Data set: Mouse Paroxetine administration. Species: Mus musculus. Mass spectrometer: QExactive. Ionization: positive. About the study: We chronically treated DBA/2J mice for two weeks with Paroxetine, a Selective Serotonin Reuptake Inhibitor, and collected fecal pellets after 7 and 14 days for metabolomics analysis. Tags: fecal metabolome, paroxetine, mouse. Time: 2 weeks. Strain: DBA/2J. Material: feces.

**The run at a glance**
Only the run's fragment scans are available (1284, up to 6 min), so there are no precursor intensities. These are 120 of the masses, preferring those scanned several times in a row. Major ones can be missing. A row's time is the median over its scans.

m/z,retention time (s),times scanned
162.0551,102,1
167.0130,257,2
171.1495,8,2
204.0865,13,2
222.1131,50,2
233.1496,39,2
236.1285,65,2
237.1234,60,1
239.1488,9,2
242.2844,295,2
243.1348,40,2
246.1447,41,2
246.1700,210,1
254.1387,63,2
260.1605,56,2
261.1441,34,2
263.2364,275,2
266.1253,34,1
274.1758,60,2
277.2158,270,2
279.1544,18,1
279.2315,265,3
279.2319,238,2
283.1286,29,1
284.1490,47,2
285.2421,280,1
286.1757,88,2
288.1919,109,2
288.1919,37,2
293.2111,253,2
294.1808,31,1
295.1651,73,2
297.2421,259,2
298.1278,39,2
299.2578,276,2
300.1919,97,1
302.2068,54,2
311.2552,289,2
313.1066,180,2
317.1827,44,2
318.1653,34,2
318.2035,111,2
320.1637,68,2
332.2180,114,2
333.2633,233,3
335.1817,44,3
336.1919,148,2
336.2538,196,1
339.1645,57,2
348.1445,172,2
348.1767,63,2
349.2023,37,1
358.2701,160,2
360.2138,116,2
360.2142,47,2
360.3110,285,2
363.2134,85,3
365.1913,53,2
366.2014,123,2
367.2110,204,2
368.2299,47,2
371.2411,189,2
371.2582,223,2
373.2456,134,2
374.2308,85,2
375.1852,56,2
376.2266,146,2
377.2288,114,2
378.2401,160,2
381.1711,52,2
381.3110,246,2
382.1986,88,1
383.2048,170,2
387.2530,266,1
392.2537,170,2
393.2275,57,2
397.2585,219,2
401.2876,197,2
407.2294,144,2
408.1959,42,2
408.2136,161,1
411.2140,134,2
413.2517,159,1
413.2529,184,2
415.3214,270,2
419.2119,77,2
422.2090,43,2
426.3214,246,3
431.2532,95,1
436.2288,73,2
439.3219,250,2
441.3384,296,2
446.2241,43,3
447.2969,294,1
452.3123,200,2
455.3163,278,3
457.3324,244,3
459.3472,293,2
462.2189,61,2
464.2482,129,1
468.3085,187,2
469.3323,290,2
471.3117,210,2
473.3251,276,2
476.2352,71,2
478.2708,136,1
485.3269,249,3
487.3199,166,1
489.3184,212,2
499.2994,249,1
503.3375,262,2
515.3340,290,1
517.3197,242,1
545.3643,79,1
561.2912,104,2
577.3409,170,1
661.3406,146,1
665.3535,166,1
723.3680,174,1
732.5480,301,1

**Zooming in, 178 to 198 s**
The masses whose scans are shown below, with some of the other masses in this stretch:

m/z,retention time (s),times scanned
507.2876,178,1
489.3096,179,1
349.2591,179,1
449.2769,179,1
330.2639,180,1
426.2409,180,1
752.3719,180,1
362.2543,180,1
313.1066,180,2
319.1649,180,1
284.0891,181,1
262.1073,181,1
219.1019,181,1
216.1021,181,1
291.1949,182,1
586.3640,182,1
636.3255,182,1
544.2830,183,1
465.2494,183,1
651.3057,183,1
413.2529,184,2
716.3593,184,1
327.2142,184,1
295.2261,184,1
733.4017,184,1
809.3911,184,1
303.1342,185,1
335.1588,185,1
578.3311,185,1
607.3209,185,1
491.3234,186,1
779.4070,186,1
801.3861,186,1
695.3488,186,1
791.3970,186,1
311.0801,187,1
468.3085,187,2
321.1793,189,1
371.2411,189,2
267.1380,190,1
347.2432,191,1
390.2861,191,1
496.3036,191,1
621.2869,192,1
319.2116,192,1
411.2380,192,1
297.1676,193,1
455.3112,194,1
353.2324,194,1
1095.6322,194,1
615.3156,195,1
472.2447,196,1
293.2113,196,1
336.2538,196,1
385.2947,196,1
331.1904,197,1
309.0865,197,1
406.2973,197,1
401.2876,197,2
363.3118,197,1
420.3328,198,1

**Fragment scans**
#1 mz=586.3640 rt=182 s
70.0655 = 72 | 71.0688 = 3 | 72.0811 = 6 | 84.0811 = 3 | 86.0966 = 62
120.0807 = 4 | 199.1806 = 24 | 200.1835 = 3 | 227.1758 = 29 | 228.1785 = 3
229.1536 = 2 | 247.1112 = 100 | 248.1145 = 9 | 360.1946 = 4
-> Likely formula C28H51N5O6S ([M+H]+, ion C28H52N5O6S+). Estimated probability 0.92. Class: Polypeptides. This scan alone may not settle the call.
Fragment ions:
70.0655 C4H8N+
72.0811 C4H10N+
86.0966 C5H12N+
199.1806 C11H23N2O+
227.1758 C12H23N2O2+
360.1946 C16H30N3O4S+

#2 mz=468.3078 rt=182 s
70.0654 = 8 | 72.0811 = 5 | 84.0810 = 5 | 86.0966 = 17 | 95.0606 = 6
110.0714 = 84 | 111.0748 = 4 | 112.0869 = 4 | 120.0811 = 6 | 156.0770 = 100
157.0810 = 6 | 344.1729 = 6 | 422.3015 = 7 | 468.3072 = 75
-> Likely formula C24H41N3O6 ([M+H]+, ion C24H42N3O6+). Estimated probability 0.83. Class: Carboxylic acids and derivatives. This scan alone may not settle the call.
Fragment ions:
70.0654 C4H8N+
72.0811 C4H10N+
84.0810 C5H10N+
86.0966 C5H12N+
95.0606 C5H7N2+
110.0714 C5H8N3+
112.0869 C5H10N3+
156.0770 C6H10N3O2+
422.3015 C23H40N3O4+ (loss of CH2O2)
468.3072 precursor

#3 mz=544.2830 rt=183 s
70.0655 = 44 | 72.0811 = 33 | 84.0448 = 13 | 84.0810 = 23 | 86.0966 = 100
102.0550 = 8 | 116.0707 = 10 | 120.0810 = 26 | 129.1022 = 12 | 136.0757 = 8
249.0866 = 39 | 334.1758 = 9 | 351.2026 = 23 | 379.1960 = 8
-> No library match. No formula scored well. Fragments with one fitting formula: 116.0707 C5H10NO2+, 102.0550 C4H8NO2+, 86.0966 C5H12N+, 84.0810 C5H10N+, 84.0448 C4H6NO+, 72.0811 C4H10N+, 70.0655 C4H8N+. Often a marker: 86.0966 (leucine or isoleucine immonium), 84.0810 (lysine or pipecolate immonium), 70.0655 (proline immonium); isomers are possible.

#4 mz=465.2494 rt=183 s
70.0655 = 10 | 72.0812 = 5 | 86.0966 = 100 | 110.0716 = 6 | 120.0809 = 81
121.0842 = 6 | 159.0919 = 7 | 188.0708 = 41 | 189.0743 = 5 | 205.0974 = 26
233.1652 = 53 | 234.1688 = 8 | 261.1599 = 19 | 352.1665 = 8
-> Likely formula C26H32N4O4 ([M+H]+, ion C26H33N4O4+). Estimated probability 0.99.
Fragment ions:
70.0655 C4H8N+
72.0812 C4H10N+
86.0966 C5H12N+
110.0716 C5H8N3+
159.0919 C10H11N2+
188.0708 C11H10NO2+
205.0974 C11H13N2O2+
233.1652 C14H21N2O+
261.1599 C15H21N2O2+
352.1665 C20H22N3O3+

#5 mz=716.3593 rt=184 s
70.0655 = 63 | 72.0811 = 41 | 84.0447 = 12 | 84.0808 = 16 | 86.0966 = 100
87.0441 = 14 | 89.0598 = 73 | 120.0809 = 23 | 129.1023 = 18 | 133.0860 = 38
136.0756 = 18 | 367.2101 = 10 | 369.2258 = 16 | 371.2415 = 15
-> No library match. No formula scored well. Fragments with one fitting formula: 89.0598 C4H9O2+, 87.0441 C4H7O2+, 86.0966 C5H12N+, 84.0808 C5H10N+, 84.0447 C4H6NO+, 72.0811 C4H10N+, 70.0655 C4H8N+. Often a marker: 89.0598 (polyethylene glycol unit), 86.0966 (leucine or isoleucine immonium), 84.0808 (lysine or pipecolate immonium); isomers are possible.

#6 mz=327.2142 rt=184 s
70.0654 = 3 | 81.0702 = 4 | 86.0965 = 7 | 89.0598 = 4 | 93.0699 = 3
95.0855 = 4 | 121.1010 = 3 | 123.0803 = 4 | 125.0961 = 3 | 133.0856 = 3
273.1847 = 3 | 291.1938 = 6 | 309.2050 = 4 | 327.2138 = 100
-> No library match. No formula scored well. Mass differences fit H2O to 309.2050, 2 H2O to 291.1938. Fragments with one fitting formula: 121.1010 C9H13+, 95.0855 C7H11+, 93.0699 C7H9+, 89.0598 C4H9O2+, 86.0965 C5H12N+, 81.0702 C6H9+, 70.0654 C4H8N+. Often a marker: 89.0598 (polyethylene glycol unit), 86.0965 (leucine or isoleucine immonium), 70.0654 (proline immonium); isomers are possible.

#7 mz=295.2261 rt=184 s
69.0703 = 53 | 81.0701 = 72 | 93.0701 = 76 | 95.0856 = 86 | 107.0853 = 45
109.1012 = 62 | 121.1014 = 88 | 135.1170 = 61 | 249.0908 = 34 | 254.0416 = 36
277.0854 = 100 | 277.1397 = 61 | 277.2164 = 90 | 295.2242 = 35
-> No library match. No formula scored well. Mass differences fit H2O to 277.2164. Fragments with one fitting formula: 135.1170 C10H15+, 121.1014 C9H13+, 109.1012 C8H13+, 107.0853 C8H11+, 95.0856 C7H11+, 93.0701 C7H9+, 81.0701 C6H9+, 69.0703 C5H9+.

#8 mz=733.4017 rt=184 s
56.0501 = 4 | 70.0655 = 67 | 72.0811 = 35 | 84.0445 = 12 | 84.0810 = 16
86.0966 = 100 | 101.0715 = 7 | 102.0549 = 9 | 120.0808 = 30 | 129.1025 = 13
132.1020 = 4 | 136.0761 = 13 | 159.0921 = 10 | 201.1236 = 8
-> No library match. No formula scored well. Fragments with one fitting formula: 102.0549 C4H8NO2+, 101.0715 C4H9N2O+, 86.0966 C5H12N+, 84.0810 C5H10N+, 84.0445 C4H6NO+, 72.0811 C4H10N+, 70.0655 C4H8N+. Often a marker: 86.0966 (leucine or isoleucine immonium), 84.0810 (lysine or pipecolate immonium), 70.0655 (proline immonium); isomers are possible.

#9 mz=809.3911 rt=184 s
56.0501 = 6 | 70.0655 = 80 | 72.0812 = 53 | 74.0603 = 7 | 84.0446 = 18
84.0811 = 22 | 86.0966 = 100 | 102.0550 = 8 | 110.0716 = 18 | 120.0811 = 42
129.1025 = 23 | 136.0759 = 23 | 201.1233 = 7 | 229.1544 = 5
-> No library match. No formula scored well. Fragments with one fitting formula: 102.0550 C4H8NO2+, 86.0966 C5H12N+, 84.0811 C5H10N+, 84.0446 C4H6NO+, 74.0603 C3H8NO+, 72.0812 C4H10N+, 70.0655 C4H8N+, 56.0501 C3H6N+. Often a marker: 86.0966 (leucine or isoleucine immonium), 84.0811 (lysine or pipecolate immonium), 84.0446 (glutamate or glutamine fragment); isomers are possible.

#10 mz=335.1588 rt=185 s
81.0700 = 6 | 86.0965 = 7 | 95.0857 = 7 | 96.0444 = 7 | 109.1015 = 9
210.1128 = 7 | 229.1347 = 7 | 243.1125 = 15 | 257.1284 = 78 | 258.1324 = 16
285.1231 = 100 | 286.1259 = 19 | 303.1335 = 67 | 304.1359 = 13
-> Best ion formula, uncertain: C17H23N2O5+. Estimated probability 0.67.
Fragment ions:
81.0700 C6H9+
86.0965 C5H12N+
95.0857 C7H11+
96.0444 C5H6NO+
109.1015 C8H13+
210.1128 C11H16NO3+
229.1347 C14H17N2O+
243.1125 C14H15N2O2+ (loss of C3H8O3)
257.1284 C15H17N2O2+ (loss of C2H6O3)
285.1231 C16H17N2O3+
303.1335 C16H19N2O4+ (loss of CH4O)

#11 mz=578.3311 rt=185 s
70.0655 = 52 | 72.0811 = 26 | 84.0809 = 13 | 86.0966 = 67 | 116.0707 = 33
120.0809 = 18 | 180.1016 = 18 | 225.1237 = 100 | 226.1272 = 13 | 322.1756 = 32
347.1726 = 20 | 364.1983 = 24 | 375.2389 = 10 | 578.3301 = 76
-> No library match. No formula scored well. Fragments with one fitting formula: 116.0707 C5H10NO2+, 86.0966 C5H12N+, 84.0809 C5H10N+, 72.0811 C4H10N+, 70.0655 C4H8N+. Often a marker: 86.0966 (leucine or isoleucine immonium), 70.0655 (proline immonium); isomers are possible.

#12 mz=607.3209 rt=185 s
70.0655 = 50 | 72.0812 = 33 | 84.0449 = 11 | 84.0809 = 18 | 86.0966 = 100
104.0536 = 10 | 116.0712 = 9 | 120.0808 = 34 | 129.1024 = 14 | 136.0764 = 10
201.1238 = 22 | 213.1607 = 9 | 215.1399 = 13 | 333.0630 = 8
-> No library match. No formula scored well. Fragments with one fitting formula: 136.0764 C8H10NO+, 116.0712 C5H10NO2+, 86.0966 C5H12N+, 84.0809 C5H10N+, 84.0449 C4H6NO+, 72.0812 C4H10N+, 70.0655 C4H8N+. Often a marker: 86.0966 (leucine or isoleucine immonium), 84.0809 (lysine or pipecolate immonium), 70.0655 (proline immonium); isomers are possible.

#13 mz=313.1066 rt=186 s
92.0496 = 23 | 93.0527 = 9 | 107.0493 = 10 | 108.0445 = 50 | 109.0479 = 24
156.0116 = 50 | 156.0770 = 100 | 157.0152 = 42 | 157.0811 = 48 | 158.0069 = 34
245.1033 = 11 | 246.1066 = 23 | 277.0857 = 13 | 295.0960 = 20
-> Composition C18H17O5+; not identified further. This scan alone may not settle the call.

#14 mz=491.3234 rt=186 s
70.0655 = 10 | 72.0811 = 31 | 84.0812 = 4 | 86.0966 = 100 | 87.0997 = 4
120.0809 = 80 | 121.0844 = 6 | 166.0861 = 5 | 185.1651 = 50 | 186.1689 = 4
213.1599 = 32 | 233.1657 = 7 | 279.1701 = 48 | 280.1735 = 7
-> [M+H]+ of C26H42N4O5; a weak lead is CC(C)CC(N)C(=O)NC(CC(C)C)C(=O)NC(C(=O)NC(Cc1ccccc1)C(=O)O)C(C)C or something close to it. Estimated probability 0.53. Class: Polypeptides.
Fragment ions:
70.0655 C4H8N+
72.0811 C4H10N+
84.0812 C5H10N+
86.0966 C5H12N+
166.0861 C9H12NO2+
185.1651 C10H21N2O+
213.1599 C11H21N2O2+
233.1657 C14H21N2O+
279.1701 C15H23N2O3+

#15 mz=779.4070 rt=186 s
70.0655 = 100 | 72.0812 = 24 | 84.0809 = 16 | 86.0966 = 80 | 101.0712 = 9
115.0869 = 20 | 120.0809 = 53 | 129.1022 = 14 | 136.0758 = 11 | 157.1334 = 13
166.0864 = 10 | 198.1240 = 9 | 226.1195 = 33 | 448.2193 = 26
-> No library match. No formula scored well. Fragments with one fitting formula: 115.0869 C5H11N2O+, 101.0712 C4H9N2O+, 86.0966 C5H12N+, 84.0809 C5H10N+, 72.0812 C4H10N+, 70.0655 C4H8N+. Often a marker: 86.0966 (leucine or isoleucine immonium), 84.0809 (lysine or pipecolate immonium), 70.0655 (proline immonium); isomers are possible.

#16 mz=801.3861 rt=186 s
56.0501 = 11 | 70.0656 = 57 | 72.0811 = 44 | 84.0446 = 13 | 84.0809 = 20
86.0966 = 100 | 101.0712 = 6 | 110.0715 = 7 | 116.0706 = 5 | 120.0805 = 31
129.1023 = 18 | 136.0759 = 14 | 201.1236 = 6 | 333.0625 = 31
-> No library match. No formula scored well. Fragments with one fitting formula: 116.0706 C5H10NO2+, 101.0712 C4H9N2O+, 86.0966 C5H12N+, 84.0809 C5H10N+, 84.0446 C4H6NO+, 72.0811 C4H10N+, 70.0656 C4H8N+, 56.0501 C3H6N+. Often a marker: 86.0966 (leucine or isoleucine immonium), 84.0809 (lysine or pipecolate immonium), 70.0656 (proline immonium); isomers are possible.

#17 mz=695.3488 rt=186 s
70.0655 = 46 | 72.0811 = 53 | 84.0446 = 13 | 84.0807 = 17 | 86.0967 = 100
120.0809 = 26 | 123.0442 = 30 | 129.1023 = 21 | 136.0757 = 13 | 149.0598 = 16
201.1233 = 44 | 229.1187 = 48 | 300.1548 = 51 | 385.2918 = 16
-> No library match. No formula scored well. Fragments with one fitting formula: 86.0967 C5H12N+, 84.0807 C5H10N+, 84.0446 C4H6NO+, 72.0811 C4H10N+, 70.0655 C4H8N+. Often a marker: 86.0967 (leucine or isoleucine immonium), 84.0807 (lysine or pipecolate immonium), 70.0655 (proline immonium); isomers are possible.

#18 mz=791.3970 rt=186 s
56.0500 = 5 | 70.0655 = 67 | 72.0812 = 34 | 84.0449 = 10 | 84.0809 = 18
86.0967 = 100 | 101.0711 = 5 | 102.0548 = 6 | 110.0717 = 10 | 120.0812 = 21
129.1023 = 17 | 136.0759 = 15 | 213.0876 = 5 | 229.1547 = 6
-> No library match. No formula scored well. Fragments with one fitting formula: 102.0548 C4H8NO2+, 86.0967 C5H12N+, 84.0809 C5H10N+, 84.0449 C4H6NO+, 72.0812 C4H10N+, 70.0655 C4H8N+, 56.0500 C3H6N+. Often a marker: 86.0967 (leucine or isoleucine immonium), 84.0809 (lysine or pipecolate immonium), 70.0655 (proline immonium); isomers are possible.

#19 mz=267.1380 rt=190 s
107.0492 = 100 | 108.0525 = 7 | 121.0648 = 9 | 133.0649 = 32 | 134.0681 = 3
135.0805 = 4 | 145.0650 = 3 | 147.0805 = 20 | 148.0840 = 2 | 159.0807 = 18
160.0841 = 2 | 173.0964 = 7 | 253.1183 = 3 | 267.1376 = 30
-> Likely formula C18H18O2 ([M+H]+, ion C18H19O2+). Estimated probability 0.79.
Candidates for C18H18O2 [M+H]+, with the chance of each:
0.08 4b,5,6,10b,11,12-hexahydrochrysene-2,8-diol, Oc1ccc2c(c1)CCC1c3ccc(O)cc3CCC21
0.05 Oc1ccc2c(c1)CCC1(C2)Cc2ccc(O)cc2C1
0.04 Oc1ccc2c(c1)CC1(CC2)Cc2ccc(O)cc2C1
0.83 not listed
Fragment ions:
107.0492 C7H7O+
121.0648 C8H9O+
133.0649 C9H9O+
135.0805 C9H11O+
147.0805 C10H11O+
159.0807 C11H11O+
173.0964 C12H13O+ (loss of C6H6O)
267.1376 precursor

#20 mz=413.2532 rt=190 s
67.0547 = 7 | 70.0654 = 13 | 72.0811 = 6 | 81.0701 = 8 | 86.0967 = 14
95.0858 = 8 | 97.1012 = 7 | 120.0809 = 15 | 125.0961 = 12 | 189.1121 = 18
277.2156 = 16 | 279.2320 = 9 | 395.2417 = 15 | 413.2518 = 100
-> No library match. No formula scored well. Mass differences fit H2O to 395.2417. Fragments with one fitting formula: 97.1012 C7H13+, 95.0858 C7H11+, 86.0967 C5H12N+, 81.0701 C6H9+, 72.0811 C4H10N+, 70.0654 C4H8N+, 67.0547 C5H7+. Often a marker: 86.0967 (leucine or isoleucine immonium), 70.0654 (proline immonium); isomers are possible.

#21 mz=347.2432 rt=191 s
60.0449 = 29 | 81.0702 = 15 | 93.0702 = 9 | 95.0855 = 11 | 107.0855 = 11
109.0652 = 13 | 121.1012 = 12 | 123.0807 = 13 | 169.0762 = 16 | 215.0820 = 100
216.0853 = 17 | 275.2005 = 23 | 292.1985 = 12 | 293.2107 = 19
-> Best ion formula, uncertain: C18H35O6+. The call may need more than this one scan. Some main peaks are unassigned, so the spectrum may be mixed.

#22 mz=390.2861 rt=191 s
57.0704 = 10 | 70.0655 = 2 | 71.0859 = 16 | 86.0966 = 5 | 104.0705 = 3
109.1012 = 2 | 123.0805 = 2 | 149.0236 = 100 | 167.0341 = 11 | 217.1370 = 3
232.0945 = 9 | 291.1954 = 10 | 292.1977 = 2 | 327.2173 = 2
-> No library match. No formula scored well. Fragments with one fitting formula: 86.0966 C5H12N+, 71.0859 C5H11+, 57.0704 C4H9+.

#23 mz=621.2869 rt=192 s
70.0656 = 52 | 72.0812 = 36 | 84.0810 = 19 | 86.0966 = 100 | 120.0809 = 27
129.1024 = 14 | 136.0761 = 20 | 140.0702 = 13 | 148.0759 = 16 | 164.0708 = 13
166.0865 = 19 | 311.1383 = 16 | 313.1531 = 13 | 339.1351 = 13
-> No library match. Formula candidates: C27H45N2O14+ 0.10. Fragments with one fitting formula: 86.0966 C5H12N+, 84.0810 C5H10N+, 72.0812 C4H10N+, 70.0656 C4H8N+. Often a marker: 86.0966 (leucine or isoleucine immonium), 84.0810 (lysine or pipecolate immonium), 70.0656 (proline immonium); isomers are possible.

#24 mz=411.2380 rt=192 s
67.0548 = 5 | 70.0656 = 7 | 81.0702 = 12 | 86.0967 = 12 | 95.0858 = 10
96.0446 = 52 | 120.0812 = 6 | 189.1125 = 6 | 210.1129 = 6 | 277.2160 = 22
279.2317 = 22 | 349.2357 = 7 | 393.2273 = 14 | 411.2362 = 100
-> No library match. Formula candidates: C23H31N4O3+ 0.29. Mass differences fit H2O to 393.2273. Fragments with one fitting formula: 95.0858 C7H11+, 86.0967 C5H12N+, 81.0702 C6H9+, 70.0656 C4H8N+, 67.0548 C5H7+. Often a marker: 86.0967 (leucine or isoleucine immonium); isomers are possible.

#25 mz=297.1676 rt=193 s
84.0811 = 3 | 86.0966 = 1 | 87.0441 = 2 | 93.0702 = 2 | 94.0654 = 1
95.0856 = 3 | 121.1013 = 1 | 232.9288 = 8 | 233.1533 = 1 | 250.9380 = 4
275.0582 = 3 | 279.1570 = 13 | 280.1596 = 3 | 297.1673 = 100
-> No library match. No formula scored well. Mass differences fit H2O to 279.1570. Fragments with one fitting formula: 121.1013 C9H13+, 95.0856 C7H11+, 94.0654 C6H8N+, 93.0702 C7H9+, 87.0441 C4H7O2+, 86.0966 C5H12N+, 84.0811 C5H10N+. Often a marker: 84.0811 (lysine or pipecolate immonium); isomers are possible.

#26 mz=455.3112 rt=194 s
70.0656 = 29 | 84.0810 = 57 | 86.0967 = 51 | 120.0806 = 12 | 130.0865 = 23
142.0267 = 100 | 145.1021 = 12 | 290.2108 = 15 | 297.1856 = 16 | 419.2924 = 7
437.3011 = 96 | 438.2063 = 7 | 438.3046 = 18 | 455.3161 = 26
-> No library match. No formula scored well. Mass differences fit H2O to 437.3011. Fragments with one fitting formula: 145.1021 C11H13+, 86.0967 C5H12N+, 84.0810 C5H10N+, 70.0656 C4H8N+. Often a marker: 86.0967 (leucine or isoleucine immonium), 84.0810 (lysine or pipecolate immonium), 70.0656 (proline immonium); isomers are possible.

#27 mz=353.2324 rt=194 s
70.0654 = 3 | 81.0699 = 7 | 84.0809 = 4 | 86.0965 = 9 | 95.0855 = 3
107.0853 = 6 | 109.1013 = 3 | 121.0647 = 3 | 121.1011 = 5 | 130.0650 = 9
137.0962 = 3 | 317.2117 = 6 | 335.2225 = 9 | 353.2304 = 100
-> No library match. Formula candidates: C21H29N4O+ 0.10. Mass differences fit H2O to 335.2225, 2 H2O to 317.2117. Fragments with one fitting formula: 130.0650 C9H8N+, 121.1011 C9H13+, 109.1013 C8H13+, 107.0853 C8H11+, 95.0855 C7H11+, 86.0965 C5H12N+, 84.0809 C5H10N+, 81.0699 C6H9+, 70.0654 C4H8N+. Often a marker: 130.0650 (indole methylene), 86.0965 (leucine or isoleucine immonium), 84.0809 (lysine or pipecolate immonium); isomers are possible.

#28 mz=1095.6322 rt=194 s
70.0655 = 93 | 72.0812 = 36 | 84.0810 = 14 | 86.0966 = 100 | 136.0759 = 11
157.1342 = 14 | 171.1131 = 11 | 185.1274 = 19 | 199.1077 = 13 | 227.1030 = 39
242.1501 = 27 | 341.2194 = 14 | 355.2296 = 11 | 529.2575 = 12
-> Likely formula C50H86N12O15 ([M+H]+, ion C50H87N12O15+). Estimated probability 0.72.
Fragment ions:
70.0655 C4H8N+
72.0812 C4H10N+
84.0810 C5H10N+
86.0966 C5H12N+
136.0759 C8H10NO+
157.1342 C8H17N2O+
171.1131 C8H15N2O2+
199.1077 C9H15N2O3+
242.1501 C11H20N3O3+

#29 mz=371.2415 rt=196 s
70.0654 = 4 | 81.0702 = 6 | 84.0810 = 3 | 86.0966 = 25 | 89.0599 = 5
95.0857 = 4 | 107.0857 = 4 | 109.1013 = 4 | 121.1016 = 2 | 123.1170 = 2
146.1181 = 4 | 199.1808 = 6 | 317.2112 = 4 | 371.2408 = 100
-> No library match. No formula scored well. Mass differences fit 3 H2O to 317.2112. Fragments with one fitting formula: 146.1181 C7H16NO2+, 123.1170 C9H15+, 121.1016 C9H13+, 109.1013 C8H13+, 107.0857 C8H11+, 95.0857 C7H11+, 89.0599 C4H9O2+, 86.0966 C5H12N+, 84.0810 C5H10N+, 81.0702 C6H9+, 70.0654 C4H8N+. Often a marker: 89.0599 (polyethylene glycol unit), 86.0966 (leucine or isoleucine immonium), 70.0654 (proline immonium); isomers are possible.

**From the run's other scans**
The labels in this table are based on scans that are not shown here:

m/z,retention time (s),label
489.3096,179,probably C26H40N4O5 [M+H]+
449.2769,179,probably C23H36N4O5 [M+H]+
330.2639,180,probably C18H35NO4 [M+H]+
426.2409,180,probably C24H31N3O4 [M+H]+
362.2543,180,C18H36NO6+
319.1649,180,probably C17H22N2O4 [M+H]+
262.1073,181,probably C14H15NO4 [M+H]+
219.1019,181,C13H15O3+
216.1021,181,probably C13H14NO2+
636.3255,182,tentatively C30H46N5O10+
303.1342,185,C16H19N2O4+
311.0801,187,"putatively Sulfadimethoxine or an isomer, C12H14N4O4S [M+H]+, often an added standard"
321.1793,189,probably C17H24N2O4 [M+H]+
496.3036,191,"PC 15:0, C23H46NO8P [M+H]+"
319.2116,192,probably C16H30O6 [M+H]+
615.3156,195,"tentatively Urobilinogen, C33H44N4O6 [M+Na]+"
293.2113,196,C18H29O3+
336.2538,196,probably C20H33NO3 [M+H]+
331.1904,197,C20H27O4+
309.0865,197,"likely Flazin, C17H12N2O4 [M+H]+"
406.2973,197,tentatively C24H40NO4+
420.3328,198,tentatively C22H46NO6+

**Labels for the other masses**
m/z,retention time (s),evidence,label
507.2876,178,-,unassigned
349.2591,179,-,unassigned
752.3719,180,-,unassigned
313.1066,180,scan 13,probably C18H17O5+
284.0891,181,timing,probably [M+Na]+ of the molecule that gives 262.1073 (C14H15NO4)
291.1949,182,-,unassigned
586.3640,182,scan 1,probably C28H51N5O6S [M+H]+
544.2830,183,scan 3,unassigned
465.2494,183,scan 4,probably C26H32N4O4 [M+H]+
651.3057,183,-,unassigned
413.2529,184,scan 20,unassigned
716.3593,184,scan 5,unassigned
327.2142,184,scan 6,unassigned
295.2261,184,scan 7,unassigned
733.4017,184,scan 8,unassigned
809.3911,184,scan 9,unassigned
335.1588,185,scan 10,tentatively C17H23N2O5+
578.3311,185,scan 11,unassigned
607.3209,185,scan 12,unassigned
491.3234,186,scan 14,"tentatively CC(C)CC(N)C(=O)NC(CC(C)C)C(=O)NC(C(=O)NC(Cc1ccccc1)C(=O)O)C(C)C or an isomer, C26H42N4O5 [M+H]+"
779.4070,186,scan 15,unassigned
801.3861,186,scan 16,unassigned
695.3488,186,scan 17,unassigned
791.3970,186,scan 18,unassigned
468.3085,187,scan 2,probably C24H41N3O6 [M+H]+
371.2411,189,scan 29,unassigned
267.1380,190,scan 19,probably C18H18O2 [M+H]+
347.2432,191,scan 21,tentatively C18H35O6+ (the spectrum may be mixed)
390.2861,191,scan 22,unassigned
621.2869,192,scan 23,unassigned
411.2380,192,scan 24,unassigned
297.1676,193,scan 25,unassigned
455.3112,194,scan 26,unassigned
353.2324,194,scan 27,unassigned
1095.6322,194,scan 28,probably C50H86N12O15 [M+H]+
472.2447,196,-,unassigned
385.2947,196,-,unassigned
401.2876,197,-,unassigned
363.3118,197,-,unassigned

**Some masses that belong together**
- At 181 s, 2 masses probably come from one molecule, C14H15NO4: 262.1073 [M+H]+ and 284.0891 [M+Na]+.